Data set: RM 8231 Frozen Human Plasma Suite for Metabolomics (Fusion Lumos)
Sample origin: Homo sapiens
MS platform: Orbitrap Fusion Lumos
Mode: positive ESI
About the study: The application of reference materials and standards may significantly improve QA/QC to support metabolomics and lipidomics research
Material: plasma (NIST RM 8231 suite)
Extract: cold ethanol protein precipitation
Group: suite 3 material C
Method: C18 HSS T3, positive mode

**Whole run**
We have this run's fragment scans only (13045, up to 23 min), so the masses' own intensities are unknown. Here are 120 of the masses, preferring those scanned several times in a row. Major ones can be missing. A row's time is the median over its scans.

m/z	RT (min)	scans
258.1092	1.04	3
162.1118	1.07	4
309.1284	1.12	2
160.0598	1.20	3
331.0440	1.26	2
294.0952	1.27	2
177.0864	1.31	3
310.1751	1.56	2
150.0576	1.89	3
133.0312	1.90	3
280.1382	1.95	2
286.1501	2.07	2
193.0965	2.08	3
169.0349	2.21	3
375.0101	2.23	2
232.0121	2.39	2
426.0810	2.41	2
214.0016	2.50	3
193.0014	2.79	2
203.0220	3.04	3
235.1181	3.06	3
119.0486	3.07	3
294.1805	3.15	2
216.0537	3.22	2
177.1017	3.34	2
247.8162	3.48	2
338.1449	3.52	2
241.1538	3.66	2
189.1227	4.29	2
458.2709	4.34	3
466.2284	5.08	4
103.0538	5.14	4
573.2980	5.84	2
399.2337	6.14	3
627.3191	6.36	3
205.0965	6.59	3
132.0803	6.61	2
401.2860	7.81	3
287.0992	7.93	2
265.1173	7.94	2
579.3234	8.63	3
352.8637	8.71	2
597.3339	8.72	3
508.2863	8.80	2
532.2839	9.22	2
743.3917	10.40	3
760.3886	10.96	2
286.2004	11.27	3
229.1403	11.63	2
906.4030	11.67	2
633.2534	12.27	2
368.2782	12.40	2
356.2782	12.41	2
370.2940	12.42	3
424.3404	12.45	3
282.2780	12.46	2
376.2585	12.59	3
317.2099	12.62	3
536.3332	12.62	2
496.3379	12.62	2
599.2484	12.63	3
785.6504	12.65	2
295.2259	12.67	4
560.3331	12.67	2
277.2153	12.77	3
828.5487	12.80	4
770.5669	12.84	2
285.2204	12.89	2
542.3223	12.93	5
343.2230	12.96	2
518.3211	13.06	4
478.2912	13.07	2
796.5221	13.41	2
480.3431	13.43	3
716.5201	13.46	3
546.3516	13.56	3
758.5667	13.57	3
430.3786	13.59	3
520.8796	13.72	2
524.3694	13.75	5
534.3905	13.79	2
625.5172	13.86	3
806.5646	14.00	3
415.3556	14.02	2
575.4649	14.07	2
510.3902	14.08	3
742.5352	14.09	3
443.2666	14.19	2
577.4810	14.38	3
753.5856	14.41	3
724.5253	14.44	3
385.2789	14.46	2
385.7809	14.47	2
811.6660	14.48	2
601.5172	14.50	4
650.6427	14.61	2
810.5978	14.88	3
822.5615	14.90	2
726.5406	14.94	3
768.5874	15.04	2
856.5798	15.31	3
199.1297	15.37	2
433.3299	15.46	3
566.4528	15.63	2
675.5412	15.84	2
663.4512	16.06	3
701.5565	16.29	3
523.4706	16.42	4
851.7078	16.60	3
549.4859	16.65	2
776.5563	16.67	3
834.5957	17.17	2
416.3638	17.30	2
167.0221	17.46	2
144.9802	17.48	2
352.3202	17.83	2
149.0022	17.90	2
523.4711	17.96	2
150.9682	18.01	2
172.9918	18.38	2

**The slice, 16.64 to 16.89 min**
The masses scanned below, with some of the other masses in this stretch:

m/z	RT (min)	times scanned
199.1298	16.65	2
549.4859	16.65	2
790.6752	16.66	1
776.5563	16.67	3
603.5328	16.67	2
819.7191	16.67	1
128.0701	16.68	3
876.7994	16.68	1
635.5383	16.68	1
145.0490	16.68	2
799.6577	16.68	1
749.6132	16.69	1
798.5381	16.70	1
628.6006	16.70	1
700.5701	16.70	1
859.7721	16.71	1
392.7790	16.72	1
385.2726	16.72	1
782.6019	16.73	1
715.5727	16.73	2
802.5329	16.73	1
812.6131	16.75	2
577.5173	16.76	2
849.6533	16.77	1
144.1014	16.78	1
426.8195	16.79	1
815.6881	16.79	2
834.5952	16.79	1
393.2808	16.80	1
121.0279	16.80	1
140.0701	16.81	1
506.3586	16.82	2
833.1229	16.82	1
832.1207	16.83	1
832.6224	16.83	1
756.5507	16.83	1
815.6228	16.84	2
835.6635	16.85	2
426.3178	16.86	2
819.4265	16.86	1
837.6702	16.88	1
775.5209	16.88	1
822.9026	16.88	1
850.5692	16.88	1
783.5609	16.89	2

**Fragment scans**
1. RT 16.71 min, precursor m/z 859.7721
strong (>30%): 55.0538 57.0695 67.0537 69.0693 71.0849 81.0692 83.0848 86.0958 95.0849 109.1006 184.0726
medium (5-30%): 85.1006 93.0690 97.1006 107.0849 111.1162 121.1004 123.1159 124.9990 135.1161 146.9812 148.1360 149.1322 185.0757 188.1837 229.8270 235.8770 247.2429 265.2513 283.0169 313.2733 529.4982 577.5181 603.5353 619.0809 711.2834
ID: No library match. Formula: undetermined. By mass alone: 135.1161 C10H15+, 123.1159 C9H15+, 121.1004 C9H13+, 111.1162 C8H15+, 109.1006 C8H13+, 107.0849 C8H11+, 97.1006 C7H13+, 95.0849 C7H11+, 93.0690 C7H9+, 86.0958 C5H12N+, 85.1006 C6H13+, 83.0848 C6H11+, 81.0692 C6H9+, 71.0849 C5H11+, 69.0693 C5H9+, 67.0537 C5H7+, 57.0695 C4H9+, 55.0538 C4H7+.

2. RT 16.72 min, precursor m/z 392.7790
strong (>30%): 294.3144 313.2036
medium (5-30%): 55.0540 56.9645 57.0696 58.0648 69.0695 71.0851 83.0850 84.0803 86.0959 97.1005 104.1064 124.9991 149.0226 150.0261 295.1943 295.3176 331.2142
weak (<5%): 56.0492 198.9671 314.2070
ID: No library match. Formula: undetermined. By mass alone: 104.1064 C5H14NO+, 97.1005 C7H13+, 86.0959 C5H12N+, 84.0803 C5H10N+, 83.0850 C6H11+, 71.0851 C5H11+, 69.0695 C5H9+, 58.0648 C3H8N+, 57.0696 C4H9+, 55.0540 C4H7+. Commonly read as 84.0803 (lysine or pipecolate immonium), though other structures fit.

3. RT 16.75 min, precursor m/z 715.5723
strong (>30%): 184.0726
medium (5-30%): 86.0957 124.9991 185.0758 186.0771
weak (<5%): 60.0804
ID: Fragments are those of a sphingomyelin. Mass fits SM 35:2;O2, C40H79N2O6P, as [M+H]+.
Fragment ions:
60.0804 C3H10N+
86.0957 C5H12N+
124.9991 C2H6O4P+
184.0726 C5H15NO4P+

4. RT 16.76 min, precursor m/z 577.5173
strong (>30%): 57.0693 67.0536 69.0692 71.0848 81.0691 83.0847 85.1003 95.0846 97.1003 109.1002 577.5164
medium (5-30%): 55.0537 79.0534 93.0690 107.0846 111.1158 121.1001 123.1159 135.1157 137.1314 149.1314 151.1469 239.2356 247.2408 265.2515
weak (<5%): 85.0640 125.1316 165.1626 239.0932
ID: The ion is C37H69O4+. Class: Glycerolipids.
Fragment ions:
55.0537 C4H7+
57.0693 C4H9+
67.0536 C5H7+
69.0692 C5H9+
71.0848 C5H11+
79.0534 C6H7+
81.0691 C6H9+
83.0847 C6H11+
85.0640 C5H9O+
85.1003 C6H13+
93.0690 C7H9+
95.0846 C7H11+
97.1003 C7H13+
107.0846 C8H11+
109.1002 C8H13+
111.1158 C8H15+
121.1001 C9H13+
123.1159 C9H15+
125.1316 C9H17+
135.1157 C10H15+
137.1314 C10H17+
149.1314 C11H17+
151.1469 C11H19+
165.1626 C12H21+
239.2356 C16H31O+
247.2408 C18H31+
265.2515 C18H33O+
577.5164 C37H69O4+ (precursor)

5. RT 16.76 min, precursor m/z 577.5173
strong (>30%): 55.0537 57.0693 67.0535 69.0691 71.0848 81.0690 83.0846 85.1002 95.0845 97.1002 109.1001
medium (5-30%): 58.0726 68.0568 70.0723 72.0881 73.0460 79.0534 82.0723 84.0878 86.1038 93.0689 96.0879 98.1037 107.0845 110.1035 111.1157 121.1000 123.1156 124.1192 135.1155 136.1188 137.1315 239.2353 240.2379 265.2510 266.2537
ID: The ion is C37H69O4+. Class: Glycerolipids.
Fragment ions:
55.0537 C4H7+
57.0693 C4H9+
67.0535 C5H7+
69.0691 C5H9+
71.0848 C5H11+
79.0534 C6H7+
81.0690 C6H9+
83.0846 C6H11+
85.1002 C6H13+
93.0689 C7H9+
95.0845 C7H11+
97.1002 C7H13+
107.0845 C8H11+
109.1001 C8H13+
111.1157 C8H15+
121.1000 C9H13+
123.1156 C9H15+
135.1155 C10H15+
137.1315 C10H17+
239.2353 C16H31O+
265.2510 C18H33O+

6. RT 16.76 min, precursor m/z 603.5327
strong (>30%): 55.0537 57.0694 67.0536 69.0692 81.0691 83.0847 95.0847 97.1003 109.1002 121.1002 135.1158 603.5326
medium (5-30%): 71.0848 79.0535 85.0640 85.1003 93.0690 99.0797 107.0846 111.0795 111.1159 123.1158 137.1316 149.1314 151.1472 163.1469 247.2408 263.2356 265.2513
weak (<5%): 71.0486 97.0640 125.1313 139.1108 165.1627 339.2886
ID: The ion is C39H71O4+. Class: Glycerolipids.
Fragment ions:
55.0537 C4H7+
57.0694 C4H9+
67.0536 C5H7+
69.0692 C5H9+
71.0486 C4H7O+
71.0848 C5H11+
79.0535 C6H7+
81.0691 C6H9+
83.0847 C6H11+
85.0640 C5H9O+
85.1003 C6H13+
93.0690 C7H9+
95.0847 C7H11+
97.0640 C6H9O+
97.1003 C7H13+
99.0797 C6H11O+
107.0846 C8H11+
109.1002 C8H13+
111.0795 C7H11O+
111.1159 C8H15+
121.1002 C9H13+
123.1158 C9H15+
125.1313 C9H17+
135.1158 C10H15+
137.1316 C10H17+
139.1108 C9H15O+
149.1314 C11H17+
151.1472 C11H19+
163.1469 C12H19+
165.1627 C12H21+
247.2408 C18H31+
263.2356 C18H31O+
265.2513 C18H33O+
603.5326 C39H71O4+ (precursor)

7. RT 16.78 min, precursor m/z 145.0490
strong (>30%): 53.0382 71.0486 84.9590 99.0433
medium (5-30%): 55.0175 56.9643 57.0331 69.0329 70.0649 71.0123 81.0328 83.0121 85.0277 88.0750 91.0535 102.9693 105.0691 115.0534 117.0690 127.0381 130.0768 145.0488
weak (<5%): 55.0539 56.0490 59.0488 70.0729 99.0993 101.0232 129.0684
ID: The ion is C6H9O4+. Possibly formed in the source.
Fragment ions:
53.0382 C4H5+
55.0175 C3H3O+
55.0539 C4H7+
57.0331 C3H5O+
59.0488 C3H7O+
69.0329 C4H5O+
71.0123 C3H3O2+
71.0486 C4H7O+
81.0328 C5H5O+
83.0121 C4H3O2+
85.0277 C4H5O2+
99.0433 C5H7O2+
101.0232 C4H5O3+
127.0381 C6H7O3+
145.0488 C6H9O4+ (precursor)

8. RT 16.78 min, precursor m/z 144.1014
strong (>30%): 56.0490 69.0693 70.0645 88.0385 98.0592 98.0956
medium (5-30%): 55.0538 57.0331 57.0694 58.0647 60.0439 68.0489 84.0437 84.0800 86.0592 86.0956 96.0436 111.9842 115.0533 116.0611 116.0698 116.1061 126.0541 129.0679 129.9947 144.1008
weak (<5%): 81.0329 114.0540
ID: The ion is C7H14NO2+.
Fragment ions:
55.0538 C4H7+
56.0490 C3H6N+
57.0331 C3H5O+
57.0694 C4H9+
58.0647 C3H8N+
60.0439 C2H6NO+
68.0489 C4H6N+
69.0693 C5H9+
70.0645 C4H8N+
81.0329 C5H5O+
84.0437 C4H6NO+
84.0800 C5H10N+
86.0592 C4H8NO+
86.0956 C5H12N+
88.0385 C3H6NO2+
96.0436 C5H6NO+
98.0592 C5H8NO+
98.0956 C6H12N+
114.0540 C5H8NO2+
116.0698 C5H10NO2+
116.1061 C6H14NO+
144.1008 C7H14NO2+ (precursor)

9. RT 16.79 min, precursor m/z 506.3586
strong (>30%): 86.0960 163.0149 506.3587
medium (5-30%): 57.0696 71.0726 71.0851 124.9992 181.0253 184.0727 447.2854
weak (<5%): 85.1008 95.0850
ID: The ion is C26H53NO6P+. Class: Glycerophospholipids.
Fragment ions:
57.0696 C4H9+
71.0851 C5H11+
85.1008 C6H13+
86.0960 C5H12N+
95.0850 C7H11+
124.9992 C2H6O4P+
163.0149 C5H8O4P+
181.0253 C5H10O5P+
184.0727 C5H15NO4P+
447.2854 C23H44O6P+
506.3587 C26H53NO6P+ (precursor)

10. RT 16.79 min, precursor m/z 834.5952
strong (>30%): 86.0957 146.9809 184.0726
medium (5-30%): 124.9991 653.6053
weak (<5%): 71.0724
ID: Lipid PC 40:6 (C48H84NO8P, [M+H]+); chains and positions are not fixed.
Fragment ions:
86.0957 C5H12N+
124.9991 C2H6O4P+
184.0726 C5H15NO4P+
653.6053 C41H81O5+

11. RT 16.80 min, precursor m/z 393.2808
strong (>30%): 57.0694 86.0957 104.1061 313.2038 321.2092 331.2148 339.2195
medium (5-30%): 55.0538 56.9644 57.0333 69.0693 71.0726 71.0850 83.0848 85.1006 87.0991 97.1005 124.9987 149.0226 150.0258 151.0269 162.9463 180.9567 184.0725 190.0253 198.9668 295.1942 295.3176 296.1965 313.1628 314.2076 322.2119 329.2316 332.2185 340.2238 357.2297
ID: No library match. Formula: undetermined. By mass alone: 104.1061 C5H14NO+, 97.1005 C7H13+, 86.0957 C5H12N+, 85.1006 C6H13+, 83.0848 C6H11+, 71.0850 C5H11+, 69.0693 C5H9+, 57.0694 C4H9+, 57.0333 C3H5O+, 55.0538 C4H7+. Commonly read as 104.1061 (choline), though other structures fit.

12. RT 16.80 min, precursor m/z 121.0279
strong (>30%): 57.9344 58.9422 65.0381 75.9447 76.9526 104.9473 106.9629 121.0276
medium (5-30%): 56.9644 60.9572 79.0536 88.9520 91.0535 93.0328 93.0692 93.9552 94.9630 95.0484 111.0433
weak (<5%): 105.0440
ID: Best ion formula, uncertain: C7H5O2+. Much of the strong signal is not assigned to this ion.

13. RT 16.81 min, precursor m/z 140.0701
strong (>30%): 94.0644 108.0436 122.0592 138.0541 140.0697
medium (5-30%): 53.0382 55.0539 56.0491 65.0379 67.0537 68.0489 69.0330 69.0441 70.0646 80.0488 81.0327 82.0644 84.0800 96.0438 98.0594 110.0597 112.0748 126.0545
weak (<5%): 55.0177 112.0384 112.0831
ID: The ion is C7H10NO2+.
Fragment ions:
53.0382 C4H5+
55.0177 C3H3O+
55.0539 C4H7+
56.0491 C3H6N+
65.0379 C5H5+
67.0537 C5H7+
68.0489 C4H6N+
69.0330 C4H5O+
70.0646 C4H8N+
80.0488 C5H6N+
81.0327 C5H5O+
82.0644 C5H8N+
84.0800 C5H10N+
94.0644 C6H8N+
96.0438 C5H6NO+
98.0594 C5H8NO+
108.0436 C6H6NO+
110.0597 C6H8NO+
112.0384 C5H6NO2+
112.0748 C6H10NO+
122.0592 C7H8NO+
126.0545 C6H8NO2+
140.0697 C7H10NO2+ (precursor)

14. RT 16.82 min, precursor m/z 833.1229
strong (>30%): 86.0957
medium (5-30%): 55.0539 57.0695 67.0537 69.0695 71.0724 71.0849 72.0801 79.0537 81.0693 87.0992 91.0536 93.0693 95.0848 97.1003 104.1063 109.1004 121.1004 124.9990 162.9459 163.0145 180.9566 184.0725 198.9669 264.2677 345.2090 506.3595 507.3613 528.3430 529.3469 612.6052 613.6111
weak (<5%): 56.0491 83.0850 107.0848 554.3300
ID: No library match. Formula: undetermined. By mass alone: 121.1004 C9H13+, 109.1004 C8H13+, 104.1063 C5H14NO+, 97.1003 C7H13+, 95.0848 C7H11+, 93.0693 C7H9+, 91.0536 C7H7+, 86.0957 C5H12N+, 81.0693 C6H9+, 79.0537 C6H7+, 72.0801 C4H10N+, 71.0849 C5H11+, 69.0695 C5H9+, 67.0537 C5H7+, 57.0695 C4H9+, 55.0539 C4H7+. Commonly read as 104.1063 (choline), though other structures fit.

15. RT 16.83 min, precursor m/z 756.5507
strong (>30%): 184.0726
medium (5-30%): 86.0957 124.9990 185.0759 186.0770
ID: Fragments are those of a phosphatidylcholine. Mass fits PC 34:3, C42H78NO8P, as [M+H]+. Sum composition; the individual chains are not resolved.
Fragment ions:
86.0957 C5H12N+
124.9990 C2H6O4P+
184.0726 C5H15NO4P+

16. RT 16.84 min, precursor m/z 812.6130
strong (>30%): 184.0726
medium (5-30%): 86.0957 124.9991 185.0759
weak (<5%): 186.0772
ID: Fragments are those of a phosphatidylcholine. Mass fits PC 38:3, C46H86NO8P, as [M+H]+. Only the total of carbons and double bonds is known.
Fragment ions:
86.0957 C5H12N+
124.9991 C2H6O4P+
184.0726 C5H15NO4P+

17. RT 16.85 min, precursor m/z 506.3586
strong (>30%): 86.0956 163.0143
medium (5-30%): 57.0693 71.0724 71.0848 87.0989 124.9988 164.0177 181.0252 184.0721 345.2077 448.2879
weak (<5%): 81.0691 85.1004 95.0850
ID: The ion is C26H53NO6P+. Class: Glycerophospholipids.
Fragment ions:
57.0693 C4H9+
71.0848 C5H11+
81.0691 C6H9+
85.1004 C6H13+
86.0956 C5H12N+
95.0850 C7H11+
124.9988 C2H6O4P+
163.0143 C5H8O4P+
181.0252 C5H10O5P+
184.0721 C5H15NO4P+

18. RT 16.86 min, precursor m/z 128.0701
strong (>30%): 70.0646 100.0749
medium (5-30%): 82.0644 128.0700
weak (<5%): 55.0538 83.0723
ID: The ion is C6H10NO2+.
Fragment ions:
55.0538 C4H7+
70.0646 C4H8N+
82.0644 C5H8N+
100.0749 C5H10NO+
128.0700 C6H10NO2+ (precursor)

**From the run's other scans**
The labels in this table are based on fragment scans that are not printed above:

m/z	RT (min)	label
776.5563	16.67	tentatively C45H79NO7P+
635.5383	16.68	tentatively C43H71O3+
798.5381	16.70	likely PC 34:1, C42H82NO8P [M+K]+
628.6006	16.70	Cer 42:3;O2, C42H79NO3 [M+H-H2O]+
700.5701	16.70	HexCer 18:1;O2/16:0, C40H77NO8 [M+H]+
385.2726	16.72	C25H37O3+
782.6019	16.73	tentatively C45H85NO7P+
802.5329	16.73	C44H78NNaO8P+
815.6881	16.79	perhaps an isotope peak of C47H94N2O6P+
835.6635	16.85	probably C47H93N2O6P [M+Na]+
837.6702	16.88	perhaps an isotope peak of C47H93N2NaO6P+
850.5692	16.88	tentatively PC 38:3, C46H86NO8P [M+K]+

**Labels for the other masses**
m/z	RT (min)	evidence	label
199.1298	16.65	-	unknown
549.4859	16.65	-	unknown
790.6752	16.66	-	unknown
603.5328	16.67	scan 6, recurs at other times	C39H71O4+ (perhaps background, or a peak's tail)
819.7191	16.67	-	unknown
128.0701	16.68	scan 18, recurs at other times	C6H10NO2+ (perhaps background, or a peak's tail)
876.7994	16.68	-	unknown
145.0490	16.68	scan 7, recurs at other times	C6H9O4+ (perhaps background, or a peak's tail)
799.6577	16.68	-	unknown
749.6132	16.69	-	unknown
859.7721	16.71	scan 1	unknown
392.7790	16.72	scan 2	unknown
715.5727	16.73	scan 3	SM 35:2;O2, C40H79N2O6P [M+H]+
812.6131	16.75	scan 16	PC 38:3, C46H86NO8P [M+H]+
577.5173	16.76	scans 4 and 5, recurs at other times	C37H69O4+ (perhaps background, or a peak's tail)
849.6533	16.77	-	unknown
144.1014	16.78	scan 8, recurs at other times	C7H14NO2+ (perhaps background, or a peak's tail)
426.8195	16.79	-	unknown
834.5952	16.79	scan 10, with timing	PC 40:6, C48H84NO8P [M+H]+, though it may just be [M+Na]+ of the molecule that gives 812.6131 (PC 38:3)
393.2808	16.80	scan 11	unknown
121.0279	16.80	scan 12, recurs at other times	tentatively C7H5O2+ (the spectrum may be mixed) (perhaps background, or a peak's tail)
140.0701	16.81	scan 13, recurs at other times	C7H10NO2+ (perhaps background, or a peak's tail)
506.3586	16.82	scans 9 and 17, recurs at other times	C26H53NO6P+ (perhaps background, or a peak's tail)
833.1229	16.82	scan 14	unknown
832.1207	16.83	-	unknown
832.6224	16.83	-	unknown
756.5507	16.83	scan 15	PC 34:3, C42H78NO8P [M+H]+
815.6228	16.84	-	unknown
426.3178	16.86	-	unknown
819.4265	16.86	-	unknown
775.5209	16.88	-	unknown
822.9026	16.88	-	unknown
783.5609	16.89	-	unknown